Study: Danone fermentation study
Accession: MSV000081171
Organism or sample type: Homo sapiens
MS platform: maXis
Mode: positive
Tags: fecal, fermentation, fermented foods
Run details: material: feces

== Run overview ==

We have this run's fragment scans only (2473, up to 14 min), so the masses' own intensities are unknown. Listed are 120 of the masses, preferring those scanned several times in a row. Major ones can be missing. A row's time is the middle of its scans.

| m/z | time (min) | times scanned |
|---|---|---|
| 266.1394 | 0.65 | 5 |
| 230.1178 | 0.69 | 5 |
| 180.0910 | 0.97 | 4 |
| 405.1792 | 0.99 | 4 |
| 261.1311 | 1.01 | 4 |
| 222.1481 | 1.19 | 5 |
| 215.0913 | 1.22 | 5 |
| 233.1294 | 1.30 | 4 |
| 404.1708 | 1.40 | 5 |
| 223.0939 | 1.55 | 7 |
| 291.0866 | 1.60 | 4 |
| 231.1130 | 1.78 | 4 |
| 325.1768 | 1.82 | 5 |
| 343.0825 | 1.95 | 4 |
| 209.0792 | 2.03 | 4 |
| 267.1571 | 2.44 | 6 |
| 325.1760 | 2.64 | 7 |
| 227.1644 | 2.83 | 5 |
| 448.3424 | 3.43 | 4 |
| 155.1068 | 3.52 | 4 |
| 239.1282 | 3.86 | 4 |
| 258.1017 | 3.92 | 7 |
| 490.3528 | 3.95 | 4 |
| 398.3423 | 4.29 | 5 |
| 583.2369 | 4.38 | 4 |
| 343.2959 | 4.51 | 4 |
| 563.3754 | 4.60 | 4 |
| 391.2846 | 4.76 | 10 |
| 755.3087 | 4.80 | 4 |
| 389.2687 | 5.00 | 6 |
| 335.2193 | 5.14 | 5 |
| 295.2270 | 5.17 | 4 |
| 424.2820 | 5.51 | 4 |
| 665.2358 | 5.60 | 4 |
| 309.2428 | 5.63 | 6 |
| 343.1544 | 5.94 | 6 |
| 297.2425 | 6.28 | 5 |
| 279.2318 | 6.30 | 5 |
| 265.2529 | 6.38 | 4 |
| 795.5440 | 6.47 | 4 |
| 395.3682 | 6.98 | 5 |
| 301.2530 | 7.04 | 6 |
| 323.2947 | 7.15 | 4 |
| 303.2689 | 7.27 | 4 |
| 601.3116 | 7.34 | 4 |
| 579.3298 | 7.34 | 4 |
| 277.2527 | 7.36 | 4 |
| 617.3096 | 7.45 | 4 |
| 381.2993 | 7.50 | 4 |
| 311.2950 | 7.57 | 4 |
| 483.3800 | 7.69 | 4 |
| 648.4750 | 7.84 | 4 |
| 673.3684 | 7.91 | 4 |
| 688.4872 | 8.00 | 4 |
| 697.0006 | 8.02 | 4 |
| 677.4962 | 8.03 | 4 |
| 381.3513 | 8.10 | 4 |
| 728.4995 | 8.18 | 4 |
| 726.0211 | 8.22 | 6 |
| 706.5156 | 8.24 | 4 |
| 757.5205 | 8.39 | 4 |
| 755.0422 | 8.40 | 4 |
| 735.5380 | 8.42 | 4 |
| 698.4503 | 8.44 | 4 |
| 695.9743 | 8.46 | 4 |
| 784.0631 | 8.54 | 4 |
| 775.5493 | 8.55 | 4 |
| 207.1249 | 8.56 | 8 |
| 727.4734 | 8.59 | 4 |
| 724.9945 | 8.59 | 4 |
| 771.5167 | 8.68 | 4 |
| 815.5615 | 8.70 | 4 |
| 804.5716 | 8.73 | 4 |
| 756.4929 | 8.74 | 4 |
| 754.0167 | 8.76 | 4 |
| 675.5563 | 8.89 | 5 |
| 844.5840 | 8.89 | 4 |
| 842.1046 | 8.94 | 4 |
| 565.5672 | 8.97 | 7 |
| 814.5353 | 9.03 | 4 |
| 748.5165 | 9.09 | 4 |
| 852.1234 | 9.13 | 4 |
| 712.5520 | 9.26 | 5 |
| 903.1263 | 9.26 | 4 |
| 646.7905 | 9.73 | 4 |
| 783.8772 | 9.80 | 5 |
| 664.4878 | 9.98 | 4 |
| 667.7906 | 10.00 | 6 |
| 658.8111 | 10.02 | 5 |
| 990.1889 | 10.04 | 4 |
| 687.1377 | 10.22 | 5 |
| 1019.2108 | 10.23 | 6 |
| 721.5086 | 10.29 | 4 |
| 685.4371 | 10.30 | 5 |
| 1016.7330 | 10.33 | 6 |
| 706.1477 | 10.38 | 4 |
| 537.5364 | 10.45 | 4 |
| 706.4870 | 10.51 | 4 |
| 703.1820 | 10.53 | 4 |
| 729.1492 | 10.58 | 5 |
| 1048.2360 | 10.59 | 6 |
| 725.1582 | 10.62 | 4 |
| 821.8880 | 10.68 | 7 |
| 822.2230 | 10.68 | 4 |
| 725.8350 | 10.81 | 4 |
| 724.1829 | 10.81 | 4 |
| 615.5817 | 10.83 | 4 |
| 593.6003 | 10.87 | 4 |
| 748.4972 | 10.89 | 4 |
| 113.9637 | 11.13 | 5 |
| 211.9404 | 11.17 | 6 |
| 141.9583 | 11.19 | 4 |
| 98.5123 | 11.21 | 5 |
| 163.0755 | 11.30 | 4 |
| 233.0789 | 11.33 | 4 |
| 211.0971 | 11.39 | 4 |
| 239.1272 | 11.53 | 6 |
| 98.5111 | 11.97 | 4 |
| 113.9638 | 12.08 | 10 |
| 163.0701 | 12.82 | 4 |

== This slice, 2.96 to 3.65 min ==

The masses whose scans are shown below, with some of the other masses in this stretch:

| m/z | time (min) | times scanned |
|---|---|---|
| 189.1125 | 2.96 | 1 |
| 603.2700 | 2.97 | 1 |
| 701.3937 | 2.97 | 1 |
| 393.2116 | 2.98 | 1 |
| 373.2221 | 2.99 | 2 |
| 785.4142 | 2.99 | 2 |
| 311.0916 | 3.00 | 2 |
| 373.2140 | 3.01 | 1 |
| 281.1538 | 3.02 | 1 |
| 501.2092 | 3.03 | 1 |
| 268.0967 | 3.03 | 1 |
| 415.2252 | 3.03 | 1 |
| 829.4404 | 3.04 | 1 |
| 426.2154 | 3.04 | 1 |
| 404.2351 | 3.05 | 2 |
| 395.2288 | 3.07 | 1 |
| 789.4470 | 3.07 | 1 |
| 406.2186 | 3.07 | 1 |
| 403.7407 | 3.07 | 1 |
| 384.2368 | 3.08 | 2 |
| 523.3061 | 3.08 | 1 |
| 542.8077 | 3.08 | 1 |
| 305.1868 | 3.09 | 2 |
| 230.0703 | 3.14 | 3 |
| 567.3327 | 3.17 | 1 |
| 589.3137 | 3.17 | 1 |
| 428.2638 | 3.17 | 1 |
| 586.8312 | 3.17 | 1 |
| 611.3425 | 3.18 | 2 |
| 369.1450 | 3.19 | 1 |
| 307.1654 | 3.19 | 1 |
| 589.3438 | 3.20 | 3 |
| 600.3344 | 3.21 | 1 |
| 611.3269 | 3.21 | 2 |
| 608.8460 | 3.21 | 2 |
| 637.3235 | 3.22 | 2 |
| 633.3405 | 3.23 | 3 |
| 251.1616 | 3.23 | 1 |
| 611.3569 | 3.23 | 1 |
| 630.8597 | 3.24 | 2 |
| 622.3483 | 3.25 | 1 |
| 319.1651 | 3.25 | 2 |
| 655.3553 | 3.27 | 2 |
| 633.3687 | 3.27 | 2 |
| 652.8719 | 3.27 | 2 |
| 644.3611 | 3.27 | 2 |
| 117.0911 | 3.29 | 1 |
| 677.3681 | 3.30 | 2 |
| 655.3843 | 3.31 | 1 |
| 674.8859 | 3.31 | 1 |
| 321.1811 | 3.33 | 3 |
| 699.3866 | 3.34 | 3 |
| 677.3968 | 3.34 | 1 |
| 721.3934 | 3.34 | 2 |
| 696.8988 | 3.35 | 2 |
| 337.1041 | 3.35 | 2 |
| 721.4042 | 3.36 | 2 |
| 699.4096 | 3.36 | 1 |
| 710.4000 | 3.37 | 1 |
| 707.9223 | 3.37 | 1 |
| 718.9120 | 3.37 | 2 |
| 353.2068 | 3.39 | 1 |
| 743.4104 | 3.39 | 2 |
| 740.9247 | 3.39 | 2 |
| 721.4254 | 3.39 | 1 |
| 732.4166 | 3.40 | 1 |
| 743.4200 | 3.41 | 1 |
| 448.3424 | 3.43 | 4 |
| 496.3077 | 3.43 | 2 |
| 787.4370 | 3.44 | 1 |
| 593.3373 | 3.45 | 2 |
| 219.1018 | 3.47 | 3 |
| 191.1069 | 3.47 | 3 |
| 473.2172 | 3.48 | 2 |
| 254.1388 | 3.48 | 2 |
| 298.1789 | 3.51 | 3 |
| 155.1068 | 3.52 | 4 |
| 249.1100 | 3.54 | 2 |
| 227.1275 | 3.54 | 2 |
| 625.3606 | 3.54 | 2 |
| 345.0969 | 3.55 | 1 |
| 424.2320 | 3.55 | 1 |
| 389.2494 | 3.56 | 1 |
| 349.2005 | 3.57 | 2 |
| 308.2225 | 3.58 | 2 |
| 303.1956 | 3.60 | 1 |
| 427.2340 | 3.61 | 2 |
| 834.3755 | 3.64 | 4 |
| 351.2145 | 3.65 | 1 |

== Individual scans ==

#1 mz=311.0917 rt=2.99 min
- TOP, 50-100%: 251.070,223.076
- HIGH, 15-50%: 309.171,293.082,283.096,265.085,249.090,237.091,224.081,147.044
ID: The ion is C18H15O5+.
Peaks:
m/z 293.082 C18H13O4+ (loss of H2O)
m/z 283.096 C17H15O4+ (loss of CO)
m/z 251.070 C16H11O3+ (loss of C2H4O2)
m/z 249.090 C17H13O2+ (loss of CH2O3)
m/z 237.091 C16H13O2+ (loss of C2H2O3)
m/z 223.076 C15H11O2+ (loss of C3H4O3)
m/z 147.044 C9H7O2+ (loss of C9H8O3)

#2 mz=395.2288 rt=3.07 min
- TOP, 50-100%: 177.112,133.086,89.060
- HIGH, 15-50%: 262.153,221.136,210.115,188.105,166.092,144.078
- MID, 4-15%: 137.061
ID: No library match. Tentative formulas, best first: C19H31N4O5+ 0.15. By mass alone: 133.086 C6H13O3+, 89.060 C4H9O2+.

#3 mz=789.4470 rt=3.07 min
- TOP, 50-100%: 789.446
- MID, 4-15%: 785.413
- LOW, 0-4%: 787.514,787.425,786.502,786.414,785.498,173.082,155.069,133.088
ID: Tentative composition C34H70NaO18+. Another ion of the same compound would help confirm this.

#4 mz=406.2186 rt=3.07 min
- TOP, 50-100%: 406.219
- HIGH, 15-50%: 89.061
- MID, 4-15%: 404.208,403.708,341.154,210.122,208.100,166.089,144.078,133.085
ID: Tentative composition C20H33NNaO6+. Another ion of the same compound would help confirm this.

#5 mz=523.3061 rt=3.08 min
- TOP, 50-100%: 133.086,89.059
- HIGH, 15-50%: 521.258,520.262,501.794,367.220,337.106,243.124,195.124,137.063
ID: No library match. No confident formula. By mass alone: 133.086 C6H13O3+, 89.059 C4H9O2+.

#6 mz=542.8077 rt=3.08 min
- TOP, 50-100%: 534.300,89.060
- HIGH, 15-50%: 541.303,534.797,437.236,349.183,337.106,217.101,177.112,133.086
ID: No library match. No confident formula. By mass alone: 133.086 C6H13O3+, 89.060 C4H9O2+.

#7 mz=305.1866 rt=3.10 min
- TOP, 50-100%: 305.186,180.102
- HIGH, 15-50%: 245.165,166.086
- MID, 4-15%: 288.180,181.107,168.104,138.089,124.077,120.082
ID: Likely formula C17H24N2O3 ([M+H]+, ion C17H25N2O3+). This scan alone may not settle the call.
Peaks:
m/z 305.186 C17H25N2O3+ (precursor)
m/z 245.165 C15H21N2O+ (loss of C2H4O2)
m/z 180.102 C10H14NO2+ (loss of C7H11NO)
m/z 166.086 C9H12NO2+ (loss of C8H13NO)
m/z 124.077 C7H10NO+ (loss of C10H15NO2)
m/z 120.082 C8H10N+ (loss of C9H15NO3)

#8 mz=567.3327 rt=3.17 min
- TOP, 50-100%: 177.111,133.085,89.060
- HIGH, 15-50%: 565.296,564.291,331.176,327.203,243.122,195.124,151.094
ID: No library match. No confident formula. By mass alone: 89.060 C4H9O2+.

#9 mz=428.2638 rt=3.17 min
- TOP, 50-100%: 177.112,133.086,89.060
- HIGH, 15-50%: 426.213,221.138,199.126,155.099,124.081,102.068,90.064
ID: Tentative composition C22H38NO7+. This scan alone may not settle the call.
Peaks:
m/z 221.138 C10H21O5+
m/z 177.112 C8H17O4+
m/z 133.086 C6H13O3+
m/z 89.060 C4H9O2+

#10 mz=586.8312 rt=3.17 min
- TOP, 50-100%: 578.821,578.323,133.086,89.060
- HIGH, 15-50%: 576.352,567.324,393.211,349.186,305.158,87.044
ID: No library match. No confident formula. By mass alone: 133.086 C6H13O3+, 89.060 C4H9O2+, 87.044 C4H7O2+.

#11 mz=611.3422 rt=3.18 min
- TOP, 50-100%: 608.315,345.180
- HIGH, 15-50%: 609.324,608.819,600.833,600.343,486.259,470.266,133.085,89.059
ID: Tentative composition C33H47N4O7+. This scan alone may not settle the call.

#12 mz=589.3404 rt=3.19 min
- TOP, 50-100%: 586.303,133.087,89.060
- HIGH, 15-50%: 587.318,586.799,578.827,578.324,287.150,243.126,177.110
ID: Tentative composition C26H53O14+. This scan alone may not settle the call.

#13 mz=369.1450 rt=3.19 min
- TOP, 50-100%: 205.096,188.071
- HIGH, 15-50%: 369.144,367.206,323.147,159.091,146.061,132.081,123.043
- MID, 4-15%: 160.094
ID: Likely formula C20H20N2O5 ([M+H]+, ion C20H21N2O5+). Likely class: Carboxylic acids and derivatives.
Structure candidates for C20H20N2O5 [M+H]+, most likely first:
11% O=C(CCc1ccc(O)c(O)c1)NC(Cc1c[nH]c2ccccc12)C(=O)O (in silico)
3% O=C(CCc1cc(O)ccc1O)NC(Cc1c[nH]c2ccccc12)C(=O)O (in silico)
86% other
Peaks:
m/z 369.144 C20H21N2O5+ (precursor)
m/z 188.071 C11H10NO2+ (loss of C9H11NO3)
m/z 159.091 C10H11N2+
m/z 132.081 C9H10N+
m/z 123.043 C7H7O2+

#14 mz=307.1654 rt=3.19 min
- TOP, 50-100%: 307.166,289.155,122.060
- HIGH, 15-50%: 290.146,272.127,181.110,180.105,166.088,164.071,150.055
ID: Likely formula C16H22N2O4 ([M+H]+, ion C16H23N2O4+).
Peaks:
m/z 307.166 C16H23N2O4+ (precursor)
m/z 289.155 C16H21N2O3+ (loss of H2O)
m/z 181.110 C10H15NO2+•
m/z 164.071 C9H10NO2+ (loss of C7H13NO2)
m/z 150.055 C8H8NO2+ (loss of C8H15NO2)
m/z 122.060 C7H8NO+ (loss of C9H15NO3)

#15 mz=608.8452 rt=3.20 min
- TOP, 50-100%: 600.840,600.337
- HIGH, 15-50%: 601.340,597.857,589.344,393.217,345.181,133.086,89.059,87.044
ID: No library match. No confident formula. By mass alone: 133.086 C6H13O3+, 89.059 C4H9O2+, 87.044 C4H7O2+.

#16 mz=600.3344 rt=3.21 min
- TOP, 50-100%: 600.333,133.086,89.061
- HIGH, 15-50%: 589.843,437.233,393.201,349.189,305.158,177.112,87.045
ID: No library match. No confident formula. By mass alone: 133.086 C6H13O3+.

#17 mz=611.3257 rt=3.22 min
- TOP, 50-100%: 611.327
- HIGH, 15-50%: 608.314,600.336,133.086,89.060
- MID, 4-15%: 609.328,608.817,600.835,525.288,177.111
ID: Tentative composition C26H52NaO14+. Another ion of the same compound would help confirm this.

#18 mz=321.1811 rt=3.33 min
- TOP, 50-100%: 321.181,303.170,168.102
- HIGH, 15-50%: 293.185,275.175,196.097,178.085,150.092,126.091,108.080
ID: Likely formula C17H24N2O4 ([M+H]+, ion C17H25N2O4+).
Peaks:
m/z 321.181 C17H25N2O4+ (precursor)
m/z 303.170 C17H23N2O3+ (loss of H2O)
m/z 293.185 C16H25N2O3+ (loss of CO)
m/z 275.175 C16H23N2O2+ (loss of CH2O2)
m/z 196.097 C10H14NO3+ (loss of C7H11NO)
m/z 178.085 C10H12NO2+ (loss of C7H13NO2)
m/z 168.102 C9H14NO2+ (loss of C8H11NO2)
m/z 150.092 C9H12NO+ (loss of C8H13NO3)
m/z 126.091 C7H12NO+ (loss of C10H13NO3)
m/z 108.080 C7H10N+

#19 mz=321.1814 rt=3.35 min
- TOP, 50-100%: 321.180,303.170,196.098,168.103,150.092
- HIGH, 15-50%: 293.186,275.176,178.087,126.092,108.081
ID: Likely formula C17H24N2O4 ([M+H]+, ion C17H25N2O4+).
Peaks:
m/z 321.180 C17H25N2O4+ (precursor)
m/z 303.170 C17H23N2O3+ (loss of H2O)
m/z 293.186 C16H25N2O3+ (loss of CO)
m/z 275.176 C16H23N2O2+ (loss of CH2O2)
m/z 196.098 C10H14NO3+ (loss of C7H11NO)
m/z 178.087 C10H12NO2+ (loss of C7H13NO2)
m/z 168.103 C9H14NO2+ (loss of C8H11NO2)
m/z 150.092 C9H12NO+ (loss of C8H13NO3)
m/z 126.092 C7H12NO+ (loss of C10H13NO3)
m/z 108.081 C7H10N+

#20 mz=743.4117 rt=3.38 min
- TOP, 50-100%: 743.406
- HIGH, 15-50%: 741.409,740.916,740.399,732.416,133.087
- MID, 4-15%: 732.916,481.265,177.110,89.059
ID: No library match. No confident formula. By mass alone: 89.059 C4H9O2+.

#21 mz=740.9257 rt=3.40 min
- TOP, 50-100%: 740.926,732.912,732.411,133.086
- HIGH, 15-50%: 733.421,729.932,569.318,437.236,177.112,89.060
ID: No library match. No confident formula. By mass alone: 133.086 C6H13O3+, 89.060 C4H9O2+.

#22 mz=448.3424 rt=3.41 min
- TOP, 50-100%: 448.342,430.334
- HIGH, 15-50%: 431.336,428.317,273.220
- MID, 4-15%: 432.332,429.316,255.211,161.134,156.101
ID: The ion is C27H46NO4+. This scan alone may not settle the call.

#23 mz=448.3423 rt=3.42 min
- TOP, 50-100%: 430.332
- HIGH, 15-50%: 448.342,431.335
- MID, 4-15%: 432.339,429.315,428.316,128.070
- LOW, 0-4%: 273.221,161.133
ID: The ion is C27H46NO4+. Likely class: Steroids and steroid derivatives.
Peaks:
m/z 448.342 C27H46NO4+ (precursor)
m/z 430.332 C27H44NO3+ (loss of H2O)
m/z 128.070 C6H10NO2+

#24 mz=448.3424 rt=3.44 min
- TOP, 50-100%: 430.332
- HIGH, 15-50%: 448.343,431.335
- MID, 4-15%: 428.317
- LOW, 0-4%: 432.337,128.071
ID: The ion is C27H46NO4+. Likely class: Steroids and steroid derivatives.
Peaks:
m/z 448.343 C27H46NO4+ (precursor)
m/z 430.332 C27H44NO3+ (loss of H2O)

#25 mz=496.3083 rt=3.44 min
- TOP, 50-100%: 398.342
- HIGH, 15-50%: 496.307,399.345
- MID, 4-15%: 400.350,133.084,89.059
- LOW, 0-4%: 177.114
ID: Tentative composition C27H46NO5S+. Likely class: Steroids and steroid derivatives.
Peaks:
m/z 496.307 C27H46NO5S+ (precursor)
m/z 398.342 C27H44NO+ (loss of H2O4S)

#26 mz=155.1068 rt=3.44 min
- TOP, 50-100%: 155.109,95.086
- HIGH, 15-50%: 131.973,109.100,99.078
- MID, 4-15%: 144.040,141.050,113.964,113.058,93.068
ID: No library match. No confident formula. Neutral losses: C2H4O2 to 95.086. By mass alone: 95.086 C7H11+.

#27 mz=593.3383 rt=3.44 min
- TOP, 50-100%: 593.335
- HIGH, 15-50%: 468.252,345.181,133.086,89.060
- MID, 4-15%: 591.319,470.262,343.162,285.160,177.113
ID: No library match. No confident formula. By mass alone: 133.086 C6H13O3+, 89.060 C4H9O2+.

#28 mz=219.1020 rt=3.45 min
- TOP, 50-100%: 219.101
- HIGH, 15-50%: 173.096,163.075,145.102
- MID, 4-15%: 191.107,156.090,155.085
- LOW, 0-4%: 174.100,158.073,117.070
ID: The ion is C13H15O3+. Likely class: Phenylpropanoic acids.
Peaks:
m/z 219.101 C13H15O3+ (precursor)
m/z 191.107 C12H15O2+ (loss of CO)
m/z 173.096 C12H13O+ (loss of CH2O2)
m/z 163.075 C10H11O2+ (loss of C3H4O)
m/z 158.073 C11H10O+•
m/z 155.085 C12H11+ (loss of CH2O2 + H2O)
m/z 145.102 C11H13+ (loss of C2H2O3)
m/z 117.070 C9H9+ (loss of C4H6O3)

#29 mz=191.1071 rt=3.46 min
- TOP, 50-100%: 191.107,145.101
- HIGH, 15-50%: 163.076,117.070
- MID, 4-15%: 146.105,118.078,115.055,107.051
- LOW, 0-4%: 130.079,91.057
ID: The ion is C12H15O2+. Possibly formed in the source.
Peaks:
m/z 191.107 C12H15O2+ (precursor)
m/z 163.076 C10H11O2+ (loss of C2H4)
m/z 145.101 C11H13+ (loss of CH2O2)
m/z 117.070 C9H9+ (loss of C3H6O2)
m/z 115.055 C9H7+ (loss of C3H8O2)

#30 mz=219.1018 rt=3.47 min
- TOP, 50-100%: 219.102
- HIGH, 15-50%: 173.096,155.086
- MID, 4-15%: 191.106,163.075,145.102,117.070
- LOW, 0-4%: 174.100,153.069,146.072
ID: The ion is C13H15O3+.
Peaks:
m/z 219.102 C13H15O3+ (precursor)
m/z 191.106 C12H15O2+ (loss of CO)
m/z 173.096 C12H13O+ (loss of CH2O2)
m/z 163.075 C10H11O2+ (loss of C3H4O)
m/z 155.086 C12H11+ (loss of CH2O2 + H2O)
m/z 153.069 C12H9+
m/z 145.102 C11H13+ (loss of C2H2O3)
m/z 117.070 C9H9+ (loss of C4H6O3)

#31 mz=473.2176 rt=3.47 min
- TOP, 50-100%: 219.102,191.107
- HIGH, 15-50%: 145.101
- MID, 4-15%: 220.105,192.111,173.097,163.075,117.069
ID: The ion is C26H33O8+. Likely class: Phenylpropanoic acids.
Peaks:
m/z 219.102 C13H15O3+
m/z 191.107 C12H15O2+
m/z 173.097 C12H13O+
m/z 163.075 C10H11O2+
m/z 145.101 C11H13+
m/z 117.069 C9H9+

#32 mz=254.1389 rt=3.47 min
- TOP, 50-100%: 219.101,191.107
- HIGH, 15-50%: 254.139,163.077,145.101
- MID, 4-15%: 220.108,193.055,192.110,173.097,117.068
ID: Tentative composition C13H20NO4+. This scan alone may not settle the call.
Peaks:
m/z 254.139 C13H20NO4+ (precursor)
m/z 191.107 C12H15O2+ (loss of CH5NO2)
m/z 173.097 C12H13O+
m/z 145.101 C11H13+ (loss of C2H7NO4)

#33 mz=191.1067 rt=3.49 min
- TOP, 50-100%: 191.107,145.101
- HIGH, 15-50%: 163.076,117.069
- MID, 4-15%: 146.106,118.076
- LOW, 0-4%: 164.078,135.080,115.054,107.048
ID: The ion is C12H15O2+. This scan alone may not settle the call.
Peaks:
m/z 191.107 C12H15O2+ (precursor)
m/z 163.076 C10H11O2+ (loss of C2H4)
m/z 145.101 C11H13+ (loss of CH2O2)
m/z 117.069 C9H9+ (loss of C3H6O2)
m/z 115.054 C9H7+ (loss of C3H8O2)

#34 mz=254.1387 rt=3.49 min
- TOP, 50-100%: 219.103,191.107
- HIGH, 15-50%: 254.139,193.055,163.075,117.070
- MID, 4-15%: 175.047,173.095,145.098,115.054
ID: The ion is C13H20NO4+.
Peaks:
m/z 254.139 C13H20NO4+ (precursor)
m/z 191.107 C12H15O2+ (loss of CH5NO2)
m/z 163.075 C10H11O2+ (loss of C3H9NO2)
m/z 117.070 C9H9+ (loss of C4H11NO4)
m/z 115.054 C9H7+

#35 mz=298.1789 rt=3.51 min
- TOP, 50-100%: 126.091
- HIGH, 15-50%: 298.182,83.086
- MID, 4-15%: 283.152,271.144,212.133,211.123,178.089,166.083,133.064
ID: Tentative composition C17H25NNaO2+. This scan alone may not settle the call.
Structure candidates for C17H25NO2 [M+Na]+, most likely first:
13% Menthyl anthranilate, CC1CCC(C(C)C)C(OC(=O)c2ccccc2N)C1
87% other
Peaks:
m/z 133.064 C9H9O+ (loss of C8H16NNaO)
m/z 126.091 C7H12NO+ (loss of C10H13NaO)
m/z 83.086 C6H11+

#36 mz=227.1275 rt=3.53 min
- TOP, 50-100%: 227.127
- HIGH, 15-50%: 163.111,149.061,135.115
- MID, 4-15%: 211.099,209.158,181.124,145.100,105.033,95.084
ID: Tentative composition C12H19O4+.

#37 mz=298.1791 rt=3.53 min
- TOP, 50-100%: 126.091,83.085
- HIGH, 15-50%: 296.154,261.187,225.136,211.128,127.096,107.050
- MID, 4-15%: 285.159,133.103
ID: Tentative composition C17H25NNaO2+. This scan alone may not settle the call.
Structure candidates for C17H25NO2 [M+Na]+, most likely first:
13% Menthyl anthranilate, CC1CCC(C(C)C)C(OC(=O)c2ccccc2N)C1
87% other
Peaks:
m/z 126.091 C7H12NO+ (loss of C10H13NaO)
m/z 107.050 C7H7O+ (loss of C10H18NNaO)
m/z 83.085 C6H11+

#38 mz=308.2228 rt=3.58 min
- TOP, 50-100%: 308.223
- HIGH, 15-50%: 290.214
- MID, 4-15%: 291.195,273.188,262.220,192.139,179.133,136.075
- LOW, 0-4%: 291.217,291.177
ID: The ion is C18H30NO3+. This scan alone may not settle the call.

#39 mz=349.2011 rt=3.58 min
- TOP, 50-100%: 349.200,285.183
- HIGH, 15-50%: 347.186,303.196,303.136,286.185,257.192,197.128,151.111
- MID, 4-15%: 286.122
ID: Likely formula C20H28O5 ([M+H]+, ion C20H29O5+).

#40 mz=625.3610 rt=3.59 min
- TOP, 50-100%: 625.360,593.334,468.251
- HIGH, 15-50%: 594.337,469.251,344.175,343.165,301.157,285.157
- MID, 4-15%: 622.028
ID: Likely formula C34H48N4O7 ([M+H]+, ion C34H49N4O7+).
Peaks:
m/z 625.360 C34H49N4O7+ (precursor)
m/z 593.334 C33H45N4O6+ (loss of CH4O)
m/z 468.251 C28H36O6+•
m/z 343.165 C19H23N2O4+
m/z 301.157 C20H19N3+•
m/z 285.157 C12H21N4O4+

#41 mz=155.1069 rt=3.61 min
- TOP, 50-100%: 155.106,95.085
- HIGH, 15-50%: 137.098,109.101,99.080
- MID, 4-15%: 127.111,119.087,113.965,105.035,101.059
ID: Likely formula C9H14O2 ([M+H]+, ion C9H15O2+). This scan alone may not settle the call.
Structure candidates for C9H14O2 [M+H]+, most likely first:
13% 5-pent-1-enyloxolan-2-one, CCCC=CC1CCC(=O)O1
4% 5-(3-methylbut-1-enyl)oxolan-2-one, CC(C)C=CC1CCC(=O)O1
83% other
Peaks:
m/z 155.106 C9H15O2+ (precursor)
m/z 127.111 C8H15O+ (loss of CO)
m/z 109.101 C8H13+ (loss of CH2O2)
m/z 101.059 C5H9O2+ (loss of C4H6)
m/z 99.080 C6H11O+ (loss of C3H4O)
m/z 95.085 C7H11+ (loss of C2H4O2)

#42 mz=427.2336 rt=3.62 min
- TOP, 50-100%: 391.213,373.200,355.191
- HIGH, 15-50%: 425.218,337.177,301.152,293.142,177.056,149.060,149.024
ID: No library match. No confident formula. Neutral losses: 2 H2O to 391.213.

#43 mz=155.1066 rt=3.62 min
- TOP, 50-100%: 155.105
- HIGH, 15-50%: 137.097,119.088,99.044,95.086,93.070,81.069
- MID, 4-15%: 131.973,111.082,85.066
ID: The ion is C9H15O2+.

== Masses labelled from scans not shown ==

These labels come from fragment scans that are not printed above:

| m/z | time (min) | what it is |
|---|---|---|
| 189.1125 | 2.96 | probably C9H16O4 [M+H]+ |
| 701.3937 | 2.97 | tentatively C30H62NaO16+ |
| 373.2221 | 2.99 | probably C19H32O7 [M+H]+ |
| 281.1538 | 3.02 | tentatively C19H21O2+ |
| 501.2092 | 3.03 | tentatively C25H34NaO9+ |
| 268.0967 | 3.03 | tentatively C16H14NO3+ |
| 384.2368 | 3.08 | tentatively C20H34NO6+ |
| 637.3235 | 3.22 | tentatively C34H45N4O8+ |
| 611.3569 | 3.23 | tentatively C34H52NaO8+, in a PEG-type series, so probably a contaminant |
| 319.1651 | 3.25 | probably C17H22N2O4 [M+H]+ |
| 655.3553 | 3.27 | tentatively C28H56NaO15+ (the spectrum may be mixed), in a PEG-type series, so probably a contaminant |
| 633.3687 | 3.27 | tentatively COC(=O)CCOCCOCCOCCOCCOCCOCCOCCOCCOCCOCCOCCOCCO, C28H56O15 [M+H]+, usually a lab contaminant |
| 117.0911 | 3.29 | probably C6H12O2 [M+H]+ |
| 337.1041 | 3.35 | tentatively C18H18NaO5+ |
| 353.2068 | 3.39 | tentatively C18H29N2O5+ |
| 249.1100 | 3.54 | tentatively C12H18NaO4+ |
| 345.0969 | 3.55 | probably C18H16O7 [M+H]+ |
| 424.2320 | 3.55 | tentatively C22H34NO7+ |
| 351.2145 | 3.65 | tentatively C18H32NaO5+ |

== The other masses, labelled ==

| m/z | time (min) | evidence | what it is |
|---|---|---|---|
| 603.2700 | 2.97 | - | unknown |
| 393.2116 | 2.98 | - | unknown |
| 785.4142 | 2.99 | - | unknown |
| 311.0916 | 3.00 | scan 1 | C18H15O5+ |
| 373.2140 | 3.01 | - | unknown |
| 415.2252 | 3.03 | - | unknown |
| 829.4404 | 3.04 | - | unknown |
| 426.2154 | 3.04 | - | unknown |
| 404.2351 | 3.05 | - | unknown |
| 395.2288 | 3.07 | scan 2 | unknown |
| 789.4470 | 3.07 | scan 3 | tentatively C34H70NaO18+ |
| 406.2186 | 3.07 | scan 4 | tentatively C20H33NNaO6+ |
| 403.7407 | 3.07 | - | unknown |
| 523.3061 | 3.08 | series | likely an ethoxylated polymer, in a series with steps of C2H4O |
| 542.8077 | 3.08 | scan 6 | unknown |
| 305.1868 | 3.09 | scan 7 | probably C17H24N2O3 [M+H]+ |
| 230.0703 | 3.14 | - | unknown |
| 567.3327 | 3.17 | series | likely an ethoxylated polymer, in a series with steps of C2H4O |
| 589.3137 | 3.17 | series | likely an ethoxylated polymer, in a series with steps of C2H4O |
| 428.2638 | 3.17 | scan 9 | tentatively C22H38NO7+ |
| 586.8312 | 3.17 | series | likely an ethoxylated polymer, in a series with steps of C2H4O |
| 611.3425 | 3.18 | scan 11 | tentatively C33H47N4O7+ |
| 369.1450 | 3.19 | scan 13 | probably C20H20N2O5 [M+H]+ |
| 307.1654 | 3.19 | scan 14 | probably C16H22N2O4 [M+H]+ |
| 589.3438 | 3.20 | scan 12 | tentatively C26H53O14+, in a PEG-type series, so probably a contaminant |
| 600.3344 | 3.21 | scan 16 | unknown |
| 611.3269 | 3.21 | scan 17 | tentatively C26H52NaO14+, in a PEG-type series, so probably a contaminant |
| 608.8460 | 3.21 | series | likely an ethoxylated polymer, in a series with steps of C2H4O |
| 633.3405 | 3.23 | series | likely an ethoxylated polymer, in a series with steps of C2H4O |
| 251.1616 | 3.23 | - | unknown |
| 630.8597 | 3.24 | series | likely an ethoxylated polymer, in a series with steps of C2H4O |
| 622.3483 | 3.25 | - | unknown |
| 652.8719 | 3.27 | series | likely an ethoxylated polymer, in a series with steps of C2H4O |
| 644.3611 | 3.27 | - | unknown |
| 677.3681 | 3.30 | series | likely an ethoxylated polymer, in a series with steps of C2H4O |
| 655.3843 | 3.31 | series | likely an ethoxylated polymer, in a series with steps of C2H4O |
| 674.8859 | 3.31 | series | likely an ethoxylated polymer, in a series with steps of C2H4O |
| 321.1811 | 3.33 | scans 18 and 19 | probably C17H24N2O4 [M+H]+ |
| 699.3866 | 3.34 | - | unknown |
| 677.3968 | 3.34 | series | likely an ethoxylated polymer, in a series with steps of C2H4O |
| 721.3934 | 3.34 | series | likely an ethoxylated polymer, in a series with steps of C2H4O |
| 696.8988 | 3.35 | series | likely an ethoxylated polymer, in a series with steps of C2H4O |
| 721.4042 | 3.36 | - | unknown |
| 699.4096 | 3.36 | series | likely an ethoxylated polymer, in a series with steps of C2H4O |
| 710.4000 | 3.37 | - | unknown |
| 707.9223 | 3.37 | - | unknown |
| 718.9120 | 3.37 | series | likely an ethoxylated polymer, in a series with steps of C2H4O |
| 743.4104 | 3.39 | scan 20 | unknown |
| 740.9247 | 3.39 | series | likely an ethoxylated polymer, in a series with steps of C2H4O |
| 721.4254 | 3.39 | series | likely an ethoxylated polymer, in a series with steps of C2H4O |
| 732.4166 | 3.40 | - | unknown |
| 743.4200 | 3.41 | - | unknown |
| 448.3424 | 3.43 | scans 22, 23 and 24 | probably C27H46NO4+ |
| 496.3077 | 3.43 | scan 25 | tentatively C27H46NO5S+ |
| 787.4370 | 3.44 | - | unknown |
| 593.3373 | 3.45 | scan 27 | unknown |
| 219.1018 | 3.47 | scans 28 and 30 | C13H15O3+ |
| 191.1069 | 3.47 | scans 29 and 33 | C12H15O2+ |
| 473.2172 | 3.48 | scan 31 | C26H33O8+ |
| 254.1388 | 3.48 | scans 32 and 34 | tentatively C13H20NO4+ |
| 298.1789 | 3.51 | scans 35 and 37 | tentatively C17H25NNaO2+ |
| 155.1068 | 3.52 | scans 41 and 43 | probably C9H14O2 [M+H]+ |
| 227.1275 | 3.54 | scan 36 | tentatively C12H19O4+ |
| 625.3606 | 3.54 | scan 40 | probably C34H48N4O7 [M+H]+ |
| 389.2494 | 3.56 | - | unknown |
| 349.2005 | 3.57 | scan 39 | probably C20H28O5 [M+H]+ |
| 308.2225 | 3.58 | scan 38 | probably C18H30NO3+ |
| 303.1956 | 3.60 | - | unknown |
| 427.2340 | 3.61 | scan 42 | unknown |
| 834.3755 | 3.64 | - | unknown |